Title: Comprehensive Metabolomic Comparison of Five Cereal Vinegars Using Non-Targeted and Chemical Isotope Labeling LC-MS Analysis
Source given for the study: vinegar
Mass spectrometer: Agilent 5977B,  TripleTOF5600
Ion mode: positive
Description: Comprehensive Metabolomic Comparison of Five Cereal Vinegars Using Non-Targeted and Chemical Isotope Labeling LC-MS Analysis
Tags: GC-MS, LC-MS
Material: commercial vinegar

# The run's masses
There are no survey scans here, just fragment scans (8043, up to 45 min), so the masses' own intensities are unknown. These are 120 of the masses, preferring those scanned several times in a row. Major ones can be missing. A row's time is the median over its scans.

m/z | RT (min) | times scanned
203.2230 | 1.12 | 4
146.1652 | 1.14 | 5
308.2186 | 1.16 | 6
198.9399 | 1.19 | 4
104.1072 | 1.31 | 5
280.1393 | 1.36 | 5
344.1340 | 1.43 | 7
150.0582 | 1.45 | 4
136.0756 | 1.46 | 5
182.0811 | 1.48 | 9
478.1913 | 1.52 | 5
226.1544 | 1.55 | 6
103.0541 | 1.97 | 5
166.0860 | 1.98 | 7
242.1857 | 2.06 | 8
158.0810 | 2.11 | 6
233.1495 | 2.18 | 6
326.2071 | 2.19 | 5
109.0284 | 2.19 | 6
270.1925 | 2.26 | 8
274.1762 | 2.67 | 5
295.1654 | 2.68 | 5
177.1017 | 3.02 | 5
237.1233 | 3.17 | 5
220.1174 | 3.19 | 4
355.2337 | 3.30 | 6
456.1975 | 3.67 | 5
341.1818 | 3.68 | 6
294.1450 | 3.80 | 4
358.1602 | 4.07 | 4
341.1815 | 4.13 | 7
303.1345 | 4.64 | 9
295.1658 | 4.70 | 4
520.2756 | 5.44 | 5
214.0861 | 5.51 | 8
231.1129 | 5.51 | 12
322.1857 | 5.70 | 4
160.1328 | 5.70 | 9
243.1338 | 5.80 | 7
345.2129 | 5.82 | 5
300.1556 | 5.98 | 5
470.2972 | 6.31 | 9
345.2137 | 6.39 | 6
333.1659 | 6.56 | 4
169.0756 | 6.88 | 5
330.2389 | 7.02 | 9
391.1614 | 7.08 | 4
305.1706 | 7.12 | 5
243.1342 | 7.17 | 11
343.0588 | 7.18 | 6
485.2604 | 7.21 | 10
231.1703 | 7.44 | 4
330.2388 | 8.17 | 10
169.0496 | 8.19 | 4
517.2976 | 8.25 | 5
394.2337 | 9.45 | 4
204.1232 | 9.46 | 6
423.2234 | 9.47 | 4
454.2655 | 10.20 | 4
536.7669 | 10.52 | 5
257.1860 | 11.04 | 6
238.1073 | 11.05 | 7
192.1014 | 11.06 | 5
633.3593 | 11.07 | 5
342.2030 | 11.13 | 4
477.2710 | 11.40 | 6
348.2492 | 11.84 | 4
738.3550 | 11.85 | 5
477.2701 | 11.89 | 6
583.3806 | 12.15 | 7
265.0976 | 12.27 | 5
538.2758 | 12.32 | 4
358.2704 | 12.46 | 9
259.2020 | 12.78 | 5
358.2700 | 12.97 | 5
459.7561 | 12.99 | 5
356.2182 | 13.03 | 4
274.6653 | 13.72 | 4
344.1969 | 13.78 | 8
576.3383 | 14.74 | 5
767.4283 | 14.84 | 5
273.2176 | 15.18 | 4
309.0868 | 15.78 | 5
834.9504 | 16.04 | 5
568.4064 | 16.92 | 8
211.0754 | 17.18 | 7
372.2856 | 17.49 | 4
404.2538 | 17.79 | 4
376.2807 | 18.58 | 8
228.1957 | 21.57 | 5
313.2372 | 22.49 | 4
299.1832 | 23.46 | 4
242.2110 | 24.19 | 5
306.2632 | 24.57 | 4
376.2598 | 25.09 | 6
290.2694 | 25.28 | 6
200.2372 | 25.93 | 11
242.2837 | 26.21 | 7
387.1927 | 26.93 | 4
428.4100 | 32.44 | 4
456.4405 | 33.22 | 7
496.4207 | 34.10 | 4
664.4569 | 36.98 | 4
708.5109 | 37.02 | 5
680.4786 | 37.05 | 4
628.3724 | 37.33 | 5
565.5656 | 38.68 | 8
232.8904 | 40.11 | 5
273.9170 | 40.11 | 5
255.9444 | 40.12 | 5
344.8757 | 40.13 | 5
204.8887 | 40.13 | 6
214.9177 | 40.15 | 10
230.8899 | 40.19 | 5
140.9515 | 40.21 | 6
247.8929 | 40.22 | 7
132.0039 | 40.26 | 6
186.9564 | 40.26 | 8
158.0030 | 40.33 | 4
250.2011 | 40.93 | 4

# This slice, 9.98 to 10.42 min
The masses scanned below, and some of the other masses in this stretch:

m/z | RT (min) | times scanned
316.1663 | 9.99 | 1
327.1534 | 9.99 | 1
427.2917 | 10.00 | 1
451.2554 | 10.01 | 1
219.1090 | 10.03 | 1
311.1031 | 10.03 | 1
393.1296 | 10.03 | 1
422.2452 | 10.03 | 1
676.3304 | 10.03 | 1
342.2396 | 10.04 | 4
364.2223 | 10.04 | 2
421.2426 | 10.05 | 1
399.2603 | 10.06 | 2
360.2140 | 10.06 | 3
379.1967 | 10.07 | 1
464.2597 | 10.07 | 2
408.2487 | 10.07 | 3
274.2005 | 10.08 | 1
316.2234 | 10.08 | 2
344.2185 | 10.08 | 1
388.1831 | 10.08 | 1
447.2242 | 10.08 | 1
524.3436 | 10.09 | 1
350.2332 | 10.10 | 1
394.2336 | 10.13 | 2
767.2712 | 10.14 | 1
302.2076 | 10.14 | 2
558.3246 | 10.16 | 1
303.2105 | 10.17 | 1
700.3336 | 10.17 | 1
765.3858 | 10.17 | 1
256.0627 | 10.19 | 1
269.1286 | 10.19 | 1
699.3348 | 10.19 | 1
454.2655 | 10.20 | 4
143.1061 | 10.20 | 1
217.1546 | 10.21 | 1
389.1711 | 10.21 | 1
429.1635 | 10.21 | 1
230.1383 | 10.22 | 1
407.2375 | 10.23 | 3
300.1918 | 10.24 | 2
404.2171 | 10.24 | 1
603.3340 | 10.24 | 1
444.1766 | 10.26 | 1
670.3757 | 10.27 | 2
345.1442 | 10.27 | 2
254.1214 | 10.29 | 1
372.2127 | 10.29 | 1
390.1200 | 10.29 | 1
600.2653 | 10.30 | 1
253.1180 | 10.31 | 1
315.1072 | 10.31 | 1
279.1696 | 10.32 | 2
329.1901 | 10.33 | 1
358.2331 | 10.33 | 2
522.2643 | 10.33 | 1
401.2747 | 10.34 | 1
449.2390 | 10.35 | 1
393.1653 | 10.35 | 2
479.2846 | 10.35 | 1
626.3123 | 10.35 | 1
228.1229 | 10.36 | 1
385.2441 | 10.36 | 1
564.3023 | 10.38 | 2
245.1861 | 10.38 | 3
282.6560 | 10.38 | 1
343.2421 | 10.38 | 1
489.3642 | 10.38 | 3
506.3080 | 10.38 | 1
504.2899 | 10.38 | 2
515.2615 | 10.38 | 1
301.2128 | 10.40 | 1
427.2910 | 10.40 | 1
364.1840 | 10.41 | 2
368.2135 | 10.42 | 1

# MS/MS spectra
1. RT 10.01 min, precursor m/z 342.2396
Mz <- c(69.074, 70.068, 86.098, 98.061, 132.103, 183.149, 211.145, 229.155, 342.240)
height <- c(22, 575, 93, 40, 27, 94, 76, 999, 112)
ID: [M+H]+ of diprotin A (C17H31N3O4); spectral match. CCC(C)C(N)C(=O)N1CCCC1C(=O)NC(C(=O)O)C(C)CC No standard was run, so an isomer is possible.
Fragment ions: 132.103 C6H14NO2+; 183.149 C10H19N2O+ (C7H13NO3 lost); 211.145 C11H19N2O2+ (C6H13NO2 lost); 229.155 C11H21N2O3+ (C6H11NO lost); 342.240 C17H32N3O4+ precursor

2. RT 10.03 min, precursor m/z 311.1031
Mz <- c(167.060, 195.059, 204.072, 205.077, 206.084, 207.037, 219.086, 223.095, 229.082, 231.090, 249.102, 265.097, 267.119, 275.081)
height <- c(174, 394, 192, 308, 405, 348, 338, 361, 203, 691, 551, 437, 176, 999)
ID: Tentative composition C17H15N2O4+.
Fragment ions: 167.060 C11H7N2+ (C6H8O4 lost); 205.077 C14H9N2+ (C3H6O4 lost); 206.084 C14H10N2+•; 231.090 C13H13NO3+•; 249.102 C16H13N2O+ (CH2O3 lost); 265.097 C16H13N2O2+ (CH2O2 lost); 275.081 C17H11N2O2+ (2 H2O lost)

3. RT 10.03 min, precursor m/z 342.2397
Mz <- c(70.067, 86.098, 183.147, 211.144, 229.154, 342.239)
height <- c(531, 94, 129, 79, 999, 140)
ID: C17H31N3O4, seen as [M+H]+. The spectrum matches diprotin A, CCC(C)C(N)C(=O)N1CCCC1C(=O)NC(C(=O)O)C(C)CC (MSI level 2). Regioisomers cannot be ruled out by MS2.
Fragment ions: 211.144 C11H19N2O2+ (C6H13NO2 lost); 229.154 C11H21N2O3+ (C6H11NO lost); 342.239 C17H32N3O4+ precursor

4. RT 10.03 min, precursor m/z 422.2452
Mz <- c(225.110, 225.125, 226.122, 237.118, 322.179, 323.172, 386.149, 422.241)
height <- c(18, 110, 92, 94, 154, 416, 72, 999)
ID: Likely formula C19H34N4O5 ([M+Na]+, ion C19H34N4NaO5+). What was isolated is the M+1 isotope of that ion.

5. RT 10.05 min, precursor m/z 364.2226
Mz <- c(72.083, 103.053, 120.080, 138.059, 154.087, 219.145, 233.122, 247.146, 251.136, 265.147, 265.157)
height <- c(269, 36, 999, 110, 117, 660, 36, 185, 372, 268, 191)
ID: Likely formula C19H29N3O4 ([M+H]+, ion C19H30N3O4+). A better scan would help confirm this.
Chance of each structure for C19H29N3O4 [M+H]+: Phe-Val-Val, CC(C)C(NC(=O)C(NC(=O)C(N)Cc1ccccc1)C(C)C)C(=O)O 15%; Val-Phe-Val, CC(C)C(N)C(=O)NC(Cc1ccccc1)C(=O)NC(C(=O)O)C(C)C 9%; something else 76%
Fragment ions: 120.080 C8H10N+; 154.087 C8H12NO2+; 247.146 C14H19N2O2+ (C5H11NO2 lost); 265.147 C18H19NO+•; 265.157 C17H19N3+•

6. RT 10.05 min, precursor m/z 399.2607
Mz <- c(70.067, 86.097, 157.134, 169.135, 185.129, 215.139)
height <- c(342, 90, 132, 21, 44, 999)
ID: Likely formula C19H34N4O5 ([M+H]+, ion C19H35N4O5+).
Chance of each structure for C19H34N4O5 [M+H]+: CCC(C)C(NC(=O)C(C)N)C(=O)N1CCCC1C(=O)NC(C(=O)O)C(C)C (in silico) 13%; something else 87%
Fragment ions: 86.097 C5H12N+; 157.134 C8H17N2O+; 185.129 C9H17N2O2+; 215.139 C10H19N2O3+ (C9H16N2O2 lost)

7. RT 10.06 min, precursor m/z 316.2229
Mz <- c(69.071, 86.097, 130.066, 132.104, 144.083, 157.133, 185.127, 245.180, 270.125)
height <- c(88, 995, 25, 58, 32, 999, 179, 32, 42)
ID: Likely formula C15H29N3O4 ([M+H]+, ion C15H30N3O4+).
Chance of each structure for C15H29N3O4 [M+H]+: Ala-Ile-Ile, CCC(C)C(NC(=O)C(NC(=O)C(C)N)C(C)CC)C(=O)O 8%; Ala-Ile-Leu, CCC(C)C(NC(=O)C(C)N)C(=O)NC(CC(C)C)C(=O)O 6%; Ala-Leu-Ile, CCC(C)C(NC(=O)C(CC(C)C)NC(=O)C(C)N)C(=O)O 5%; Ala-Leu-Leu, CC(C)CC(NC(=O)C(CC(C)C)NC(=O)C(C)N)C(=O)O 3%; something else 78%
Fragment ions: 86.097 C5H12N+; 157.133 C8H17N2O+ (C7H13NO3 lost)

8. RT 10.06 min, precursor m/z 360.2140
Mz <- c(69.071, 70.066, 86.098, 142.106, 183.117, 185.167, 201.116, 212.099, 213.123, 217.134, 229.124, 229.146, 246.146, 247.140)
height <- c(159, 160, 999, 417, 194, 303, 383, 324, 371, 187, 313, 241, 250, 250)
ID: Tentative composition C16H30N3O6+. A better scan would help confirm this.

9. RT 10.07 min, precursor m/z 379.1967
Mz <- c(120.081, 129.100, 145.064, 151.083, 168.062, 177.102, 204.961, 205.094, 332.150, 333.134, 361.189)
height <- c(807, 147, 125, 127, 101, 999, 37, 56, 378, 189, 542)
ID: Tentative composition C18H27N4O5+.
Fragment ions: 120.081 C8H10N+; 145.064 C8H7N3+•; 168.062 C3H10N3O5+; 177.102 C10H13N2O+; 205.094 C6H13N4O4+ (C12H14O lost); 333.134 C16H19N3O5+•; 361.189 C18H25N4O4+ (H2O lost)

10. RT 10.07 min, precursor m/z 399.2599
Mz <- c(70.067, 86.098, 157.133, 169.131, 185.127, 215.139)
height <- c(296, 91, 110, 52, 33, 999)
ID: Tentative composition C19H35N4O5+. A better scan would help confirm this.
Fragment ions: 215.139 C10H19N2O3+ (C9H16N2O2 lost)

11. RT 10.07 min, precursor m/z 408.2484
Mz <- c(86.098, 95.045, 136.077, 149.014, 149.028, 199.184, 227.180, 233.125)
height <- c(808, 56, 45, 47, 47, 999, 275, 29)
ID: Composition C21H34N3O5+; not identified further. A better scan would help confirm this.

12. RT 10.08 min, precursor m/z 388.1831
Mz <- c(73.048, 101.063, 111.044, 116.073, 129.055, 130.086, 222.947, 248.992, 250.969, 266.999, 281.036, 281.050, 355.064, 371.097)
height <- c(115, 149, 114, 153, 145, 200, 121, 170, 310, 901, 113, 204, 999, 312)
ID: Composition C18H27N3NaO5+; not identified further. This ion alone may not settle the call. Much of the strong signal is not assigned to this ion.

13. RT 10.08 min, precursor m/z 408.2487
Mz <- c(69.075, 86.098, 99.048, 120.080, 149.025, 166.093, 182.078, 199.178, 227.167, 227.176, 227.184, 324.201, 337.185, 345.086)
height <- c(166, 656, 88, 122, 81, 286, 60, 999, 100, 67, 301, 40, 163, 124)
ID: Likely formula C21H33N3O5 ([M+H]+, ion C21H34N3O5+).

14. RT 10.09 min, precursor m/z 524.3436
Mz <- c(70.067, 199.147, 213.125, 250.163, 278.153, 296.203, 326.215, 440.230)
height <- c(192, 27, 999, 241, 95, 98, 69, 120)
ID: Tentative composition C26H46N5O6+.
Fragment ions: 213.125 C10H17N2O3+

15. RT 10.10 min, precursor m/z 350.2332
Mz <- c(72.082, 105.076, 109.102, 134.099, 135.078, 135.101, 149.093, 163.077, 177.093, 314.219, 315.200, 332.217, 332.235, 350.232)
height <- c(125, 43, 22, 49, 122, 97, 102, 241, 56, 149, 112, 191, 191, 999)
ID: Tentative composition C20H32NO4+. A better scan would help confirm this.

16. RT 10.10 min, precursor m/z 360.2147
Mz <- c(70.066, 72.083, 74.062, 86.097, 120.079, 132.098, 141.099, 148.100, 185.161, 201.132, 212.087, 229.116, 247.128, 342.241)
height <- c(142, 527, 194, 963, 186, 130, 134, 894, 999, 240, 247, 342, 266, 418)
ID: Tentative composition C16H30N3O6+. A better scan would help confirm this.

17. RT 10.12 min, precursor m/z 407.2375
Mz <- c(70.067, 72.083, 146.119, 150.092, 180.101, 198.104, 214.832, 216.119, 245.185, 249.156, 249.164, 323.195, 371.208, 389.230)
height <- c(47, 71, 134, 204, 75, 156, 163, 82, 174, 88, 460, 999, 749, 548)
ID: Losses from the precursor: C6H10O5 to 245.185. By mass alone: 150.092 C9H12NO+. No confident formula. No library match.

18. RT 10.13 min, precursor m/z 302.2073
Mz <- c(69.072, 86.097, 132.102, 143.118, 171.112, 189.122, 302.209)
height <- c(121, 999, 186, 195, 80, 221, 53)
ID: Likely formula C14H27N3O4 ([M+H]+, ion C14H28N3O4+).
Chance of each structure for C14H27N3O4 [M+H]+: CC(C)CC(N)C(=O)NCC(=O)NC(CC(C)C)C(=O)O 13%; Leu-Gly-Ile, CCC(C)C(NC(=O)CNC(=O)C(N)CC(C)C)C(=O)O 8%; Ile-Gly-Leu, CCC(C)C(N)C(=O)NCC(=O)NC(CC(C)C)C(=O)O 7%; Ile-Gly-Ile, CCC(C)C(N)C(=O)NCC(=O)NC(C(=O)O)C(C)CC 5%; something else 67%
Fragment ions: 86.097 C5H12N+; 132.102 C6H14NO2+ (C8H14N2O2 lost); 143.118 C7H15N2O+ (C7H13NO3 lost); 171.112 C8H15N2O2+ (C6H13NO2 lost); 302.209 C14H28N3O4+ precursor

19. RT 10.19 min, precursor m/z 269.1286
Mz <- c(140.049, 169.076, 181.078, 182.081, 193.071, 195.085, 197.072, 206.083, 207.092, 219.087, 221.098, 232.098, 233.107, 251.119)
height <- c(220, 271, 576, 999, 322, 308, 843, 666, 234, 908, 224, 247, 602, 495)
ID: Losses from the precursor: H2O to 251.119, 2 H2O to 233.107. No confident formula. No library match.

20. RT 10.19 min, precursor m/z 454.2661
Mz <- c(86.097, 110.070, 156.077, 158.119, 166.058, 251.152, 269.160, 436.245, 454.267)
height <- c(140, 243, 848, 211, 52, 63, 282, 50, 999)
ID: Likely formula C21H35N5O6 ([M+H]+, ion C21H36N5O6+).
Fragment ions: 86.097 C5H12N+; 156.077 C6H10N3O2+; 269.160 C12H21N4O3+ (C9H15NO3 lost); 454.267 C21H36N5O6+ precursor

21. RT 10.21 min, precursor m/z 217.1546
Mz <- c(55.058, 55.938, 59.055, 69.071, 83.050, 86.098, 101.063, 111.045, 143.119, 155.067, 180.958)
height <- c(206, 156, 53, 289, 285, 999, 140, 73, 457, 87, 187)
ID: Tentative composition C10H21N2O3+. The call may need more than this one scan.

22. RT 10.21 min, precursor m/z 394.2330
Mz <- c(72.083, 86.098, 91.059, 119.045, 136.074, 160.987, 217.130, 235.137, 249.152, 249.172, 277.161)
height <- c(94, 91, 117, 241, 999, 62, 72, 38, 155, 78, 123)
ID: Likely formula C20H31N3O5 ([M+H]+, ion C20H32N3O5+).
Fragment ions: 86.098 C5H12N+; 119.045 C3H7N2O3+; 249.152 C18H19N+•

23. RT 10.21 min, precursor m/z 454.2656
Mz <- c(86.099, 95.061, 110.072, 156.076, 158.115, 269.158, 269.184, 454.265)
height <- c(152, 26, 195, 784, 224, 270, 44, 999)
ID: Likely formula C21H35N5O6 ([M+H]+, ion C21H36N5O6+).
Fragment ions: 110.072 C5H8N3+; 156.076 C6H10N3O2+; 269.184 C9H25N4O5+ (C12H11NO lost); 454.265 C21H36N5O6+ precursor

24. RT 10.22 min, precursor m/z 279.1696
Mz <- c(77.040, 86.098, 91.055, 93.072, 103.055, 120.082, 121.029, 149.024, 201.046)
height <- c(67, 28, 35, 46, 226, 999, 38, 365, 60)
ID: Likely formula C15H22N2O3 ([M+H]+, ion C15H23N2O3+).
Chance of each structure for C15H22N2O3 [M+H]+: H-Leu-Phe-OH, CC(C)CC(N)C(=O)NC(Cc1ccccc1)C(=O)O 5%; H-Phe-Leu-OH, CC(C)CC(NC(=O)C(N)Cc1ccccc1)C(=O)O 5%; something else 90%
Fragment ions: 103.055 C8H7+ (C7H16N2O3 lost); 120.082 C8H10N+ (C7H13NO3 lost); 149.024 C8H5O3+ (C7H18N2 lost)

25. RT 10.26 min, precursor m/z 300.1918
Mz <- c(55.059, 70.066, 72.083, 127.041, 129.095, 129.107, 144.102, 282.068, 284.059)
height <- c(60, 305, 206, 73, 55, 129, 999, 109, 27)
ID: Tentative composition C14H26N3O4+.
Fragment ions: 70.066 C4H8N+; 144.102 C7H14NO2+ (C7H12N2O2 lost)

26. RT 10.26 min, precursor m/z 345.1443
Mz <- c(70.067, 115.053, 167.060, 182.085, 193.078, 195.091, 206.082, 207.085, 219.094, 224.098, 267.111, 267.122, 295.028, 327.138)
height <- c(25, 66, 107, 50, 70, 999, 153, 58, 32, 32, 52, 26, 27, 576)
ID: Tentative composition C18H21N2O5+. A better scan would help confirm this.
Fragment ions: 167.060 C11H7N2+ (C7H14O5 lost); 195.091 C13H11N2+ (C5H10O5 lost); 206.082 C11H12NO3+ (C7H9NO2 lost)

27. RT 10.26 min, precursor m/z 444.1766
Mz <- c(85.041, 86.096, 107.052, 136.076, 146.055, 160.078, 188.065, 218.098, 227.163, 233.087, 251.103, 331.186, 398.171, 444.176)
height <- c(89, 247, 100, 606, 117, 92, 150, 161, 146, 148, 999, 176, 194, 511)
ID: Tentative composition C22H26N3O7+.
Chance of each structure for C22H25N3O7 [M+H]+: Asp-Tyr-Phe, NC(CC(=O)O)C(=O)NC(Cc1ccc(O)cc1)C(=O)NC(Cc1ccccc1)C(=O)O 36%; Tyr-Asp-Phe, NC(Cc1ccc(O)cc1)C(=O)NC(CC(=O)O)C(=O)NC(Cc1ccccc1)C(=O)O 20%; Tyr-Phe-Asp, NC(Cc1ccc(O)cc1)C(=O)NC(Cc1ccccc1)C(=O)NC(CC(=O)O)C(=O)O 7%; something else 37%
Fragment ions: 86.096 C5H12N+; 136.076 C8H10NO+; 218.098 C16H12N+; 251.103 C12H15N2O4+ (C10H11NO3 lost); 398.171 C21H24N3O5+ (CH2O2 lost); 444.176 C22H26N3O7+ precursor

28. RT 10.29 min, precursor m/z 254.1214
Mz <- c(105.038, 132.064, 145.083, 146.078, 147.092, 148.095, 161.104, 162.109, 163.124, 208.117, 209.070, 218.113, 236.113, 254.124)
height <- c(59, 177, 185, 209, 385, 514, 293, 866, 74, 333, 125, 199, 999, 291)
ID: Composition C12H17N2O4+; not identified further. What was isolated is the M+1 isotope of that ion.

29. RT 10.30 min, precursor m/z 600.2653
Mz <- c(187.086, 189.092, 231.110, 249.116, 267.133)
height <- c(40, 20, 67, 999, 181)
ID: Composition C28H42NO13+; not identified further.
Fragment ions: 249.116 C17H15NO+•

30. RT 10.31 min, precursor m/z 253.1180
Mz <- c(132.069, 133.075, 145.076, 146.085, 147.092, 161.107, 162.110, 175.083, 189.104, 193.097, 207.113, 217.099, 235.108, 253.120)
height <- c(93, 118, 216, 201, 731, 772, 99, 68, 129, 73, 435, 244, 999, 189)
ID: Likely formula C12H16N2O4 ([M+H]+, ion C12H17N2O4+). Likely class: Diazines.
Chance of each structure for C12H16N2O4 [M+H]+: 3-ethyl-2,5-pyrazinedipropanoic acid, CCc1nc(CCC(=O)O)cnc1CCC(=O)O 43%; Cc1nc(CCC(=O)O)c(C)nc1CCC(=O)O 11%; O=C(O)CCCc1cnc(CCCC(=O)O)cn1 (in silico) 3%; something else 43%
Fragment ions: 145.076 C9H9N2+ (C3H8O4 lost); 146.085 C9H10N2+•; 147.092 C9H11N2+ (C3H6O4 lost); 161.107 C10H13N2+ (C2H4O4 lost); 193.097 C10H13N2O2+ (C2H4O2 lost); 207.113 C11H15N2O2+ (CH2O2 lost); 235.108 C12H15N2O3+ (H2O lost); 253.120 C12H17N2O4+ precursor

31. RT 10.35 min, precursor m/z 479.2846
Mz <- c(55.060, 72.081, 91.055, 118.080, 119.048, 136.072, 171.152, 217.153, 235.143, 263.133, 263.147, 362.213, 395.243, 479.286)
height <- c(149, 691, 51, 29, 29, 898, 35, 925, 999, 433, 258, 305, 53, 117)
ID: By mass alone: 91.055 C7H7+, 72.081 C4H10N+. No confident formula. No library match.

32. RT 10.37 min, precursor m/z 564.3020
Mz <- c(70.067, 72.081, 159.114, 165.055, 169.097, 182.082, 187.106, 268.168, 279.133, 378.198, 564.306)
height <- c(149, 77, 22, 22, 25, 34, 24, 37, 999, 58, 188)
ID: Tentatively CC(C)C(NC(=O)C(N)CO)C(=O)NC(C(=O)N1CCCC1C(=O)NC(Cc1ccc(O)cc1)C(=O)O)C(C)C or a related isomer (C27H41N5O8, [M+H]+). Likely class: Polypeptides.
Chance of each structure for C27H41N5O8 [M+H]+: CC(C)C(NC(=O)C(N)CO)C(=O)NC(C(=O)N1CCCC1C(=O)NC(Cc1ccc(O)cc1)C(=O)O)C(C)C 13%; CC(C)C(N)C(=O)NC(CO)C(=O)NC(C(=O)N1CCCC1C(=O)NC(Cc1ccc(O)cc1)C(=O)O)C(C)C (in silico) 9%; something else 78%
Fragment ions: 72.081 C4H10N+; 279.133 C14H19N2O4+; 378.198 C14H28N5O7+ (C13H14O lost); 564.306 C27H42N5O8+ precursor

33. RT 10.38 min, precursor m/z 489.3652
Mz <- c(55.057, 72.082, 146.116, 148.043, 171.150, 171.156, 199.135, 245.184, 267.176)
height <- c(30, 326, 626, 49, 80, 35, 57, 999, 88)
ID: Tentative composition C24H49N4O6+. This ion alone may not settle the call.

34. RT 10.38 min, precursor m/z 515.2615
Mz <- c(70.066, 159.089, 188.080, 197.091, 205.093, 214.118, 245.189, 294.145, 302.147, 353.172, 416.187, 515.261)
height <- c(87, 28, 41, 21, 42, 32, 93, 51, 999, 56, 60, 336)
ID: Tentative composition C25H35N6O6+.
Fragment ions: 70.066 C4H8N+; 205.093 C6H13N4O4+; 294.145 C14H20N3O4+; 302.147 C11H20N5O5+; 515.261 C25H35N6O6+ precursor

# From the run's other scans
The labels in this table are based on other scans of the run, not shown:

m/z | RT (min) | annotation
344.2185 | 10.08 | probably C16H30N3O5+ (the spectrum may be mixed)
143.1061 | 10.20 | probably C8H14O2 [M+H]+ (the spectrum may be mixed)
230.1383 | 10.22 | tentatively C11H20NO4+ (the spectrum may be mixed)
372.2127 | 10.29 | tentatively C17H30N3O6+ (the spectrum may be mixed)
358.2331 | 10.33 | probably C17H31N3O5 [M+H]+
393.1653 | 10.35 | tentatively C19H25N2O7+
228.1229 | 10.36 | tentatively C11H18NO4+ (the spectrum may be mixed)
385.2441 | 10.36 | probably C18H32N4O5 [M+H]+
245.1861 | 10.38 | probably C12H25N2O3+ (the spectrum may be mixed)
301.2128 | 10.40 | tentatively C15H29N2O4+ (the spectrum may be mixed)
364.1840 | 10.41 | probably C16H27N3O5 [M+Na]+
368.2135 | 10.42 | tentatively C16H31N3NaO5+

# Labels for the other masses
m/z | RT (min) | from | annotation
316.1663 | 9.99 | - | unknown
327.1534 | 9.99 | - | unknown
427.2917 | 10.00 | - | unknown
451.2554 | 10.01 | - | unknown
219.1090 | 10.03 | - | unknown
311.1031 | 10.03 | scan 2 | tentatively C17H15N2O4+
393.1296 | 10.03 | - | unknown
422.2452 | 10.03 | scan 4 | perhaps an isotope peak of C19H34N4NaO5+
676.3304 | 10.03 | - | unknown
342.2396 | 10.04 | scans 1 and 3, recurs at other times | putatively diprotin A or an isomer, C17H31N3O4 [M+H]+ (perhaps background, or a peak's tail)
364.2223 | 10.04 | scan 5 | probably C19H29N3O4 [M+H]+
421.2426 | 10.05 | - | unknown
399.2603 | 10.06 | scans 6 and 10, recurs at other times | probably C19H34N4O5 [M+H]+ (perhaps background, or a peak's tail)
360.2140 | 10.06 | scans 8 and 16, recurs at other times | tentatively C16H30N3O6+ (perhaps background, or a peak's tail)
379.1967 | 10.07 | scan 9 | tentatively C18H27N4O5+
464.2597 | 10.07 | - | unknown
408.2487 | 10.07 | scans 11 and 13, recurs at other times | probably C21H33N3O5 [M+H]+ (perhaps background, or a peak's tail)
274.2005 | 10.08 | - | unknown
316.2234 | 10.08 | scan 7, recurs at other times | probably C15H29N3O4 [M+H]+ (perhaps background, or a peak's tail)
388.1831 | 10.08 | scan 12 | probably C18H27N3NaO5+ (the spectrum may be mixed)
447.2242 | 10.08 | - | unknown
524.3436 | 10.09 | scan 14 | tentatively C26H46N5O6+
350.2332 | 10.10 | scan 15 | tentatively C20H32NO4+
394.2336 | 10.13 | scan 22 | probably C20H31N3O5 [M+H]+
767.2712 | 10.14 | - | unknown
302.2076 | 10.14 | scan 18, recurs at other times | probably C14H27N3O4 [M+H]+ (perhaps background, or a peak's tail)
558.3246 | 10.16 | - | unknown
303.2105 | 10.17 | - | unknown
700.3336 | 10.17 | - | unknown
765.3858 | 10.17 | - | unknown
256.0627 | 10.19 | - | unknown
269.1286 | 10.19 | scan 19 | unknown
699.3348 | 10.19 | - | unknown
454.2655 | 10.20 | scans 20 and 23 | probably C21H35N5O6 [M+H]+
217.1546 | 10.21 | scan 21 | tentatively C10H21N2O3+
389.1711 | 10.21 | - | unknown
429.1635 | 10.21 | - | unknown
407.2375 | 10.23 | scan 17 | unknown
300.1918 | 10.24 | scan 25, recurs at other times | tentatively C14H26N3O4+ (perhaps background, or a peak's tail)
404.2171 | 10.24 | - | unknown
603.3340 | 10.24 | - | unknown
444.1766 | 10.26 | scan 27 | tentatively C22H26N3O7+
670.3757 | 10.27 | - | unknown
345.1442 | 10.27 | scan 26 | tentatively C18H21N2O5+
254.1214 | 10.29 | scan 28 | perhaps an isotope peak of C12H17N2O4+
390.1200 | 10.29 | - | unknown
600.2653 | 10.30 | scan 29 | C28H42NO13+
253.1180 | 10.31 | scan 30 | probably C12H16N2O4 [M+H]+
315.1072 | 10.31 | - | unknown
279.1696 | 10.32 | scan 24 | probably C15H22N2O3 [M+H]+
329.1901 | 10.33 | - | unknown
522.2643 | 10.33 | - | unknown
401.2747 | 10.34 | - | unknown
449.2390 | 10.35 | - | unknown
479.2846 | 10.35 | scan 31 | unknown
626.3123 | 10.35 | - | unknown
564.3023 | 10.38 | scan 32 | tentatively CC(C)C(NC(=O)C(N)CO)C(=O)NC(C(=O)N1CCCC1C(=O)NC(Cc1ccc(O)cc1)C(=O)O)C(C)C or an isomer, C27H41N5O8 [M+H]+
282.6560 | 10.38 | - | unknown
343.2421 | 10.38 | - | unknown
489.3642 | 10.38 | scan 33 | tentatively C24H49N4O6+
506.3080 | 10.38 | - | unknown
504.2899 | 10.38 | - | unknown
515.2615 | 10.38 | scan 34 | tentatively C25H35N6O6+
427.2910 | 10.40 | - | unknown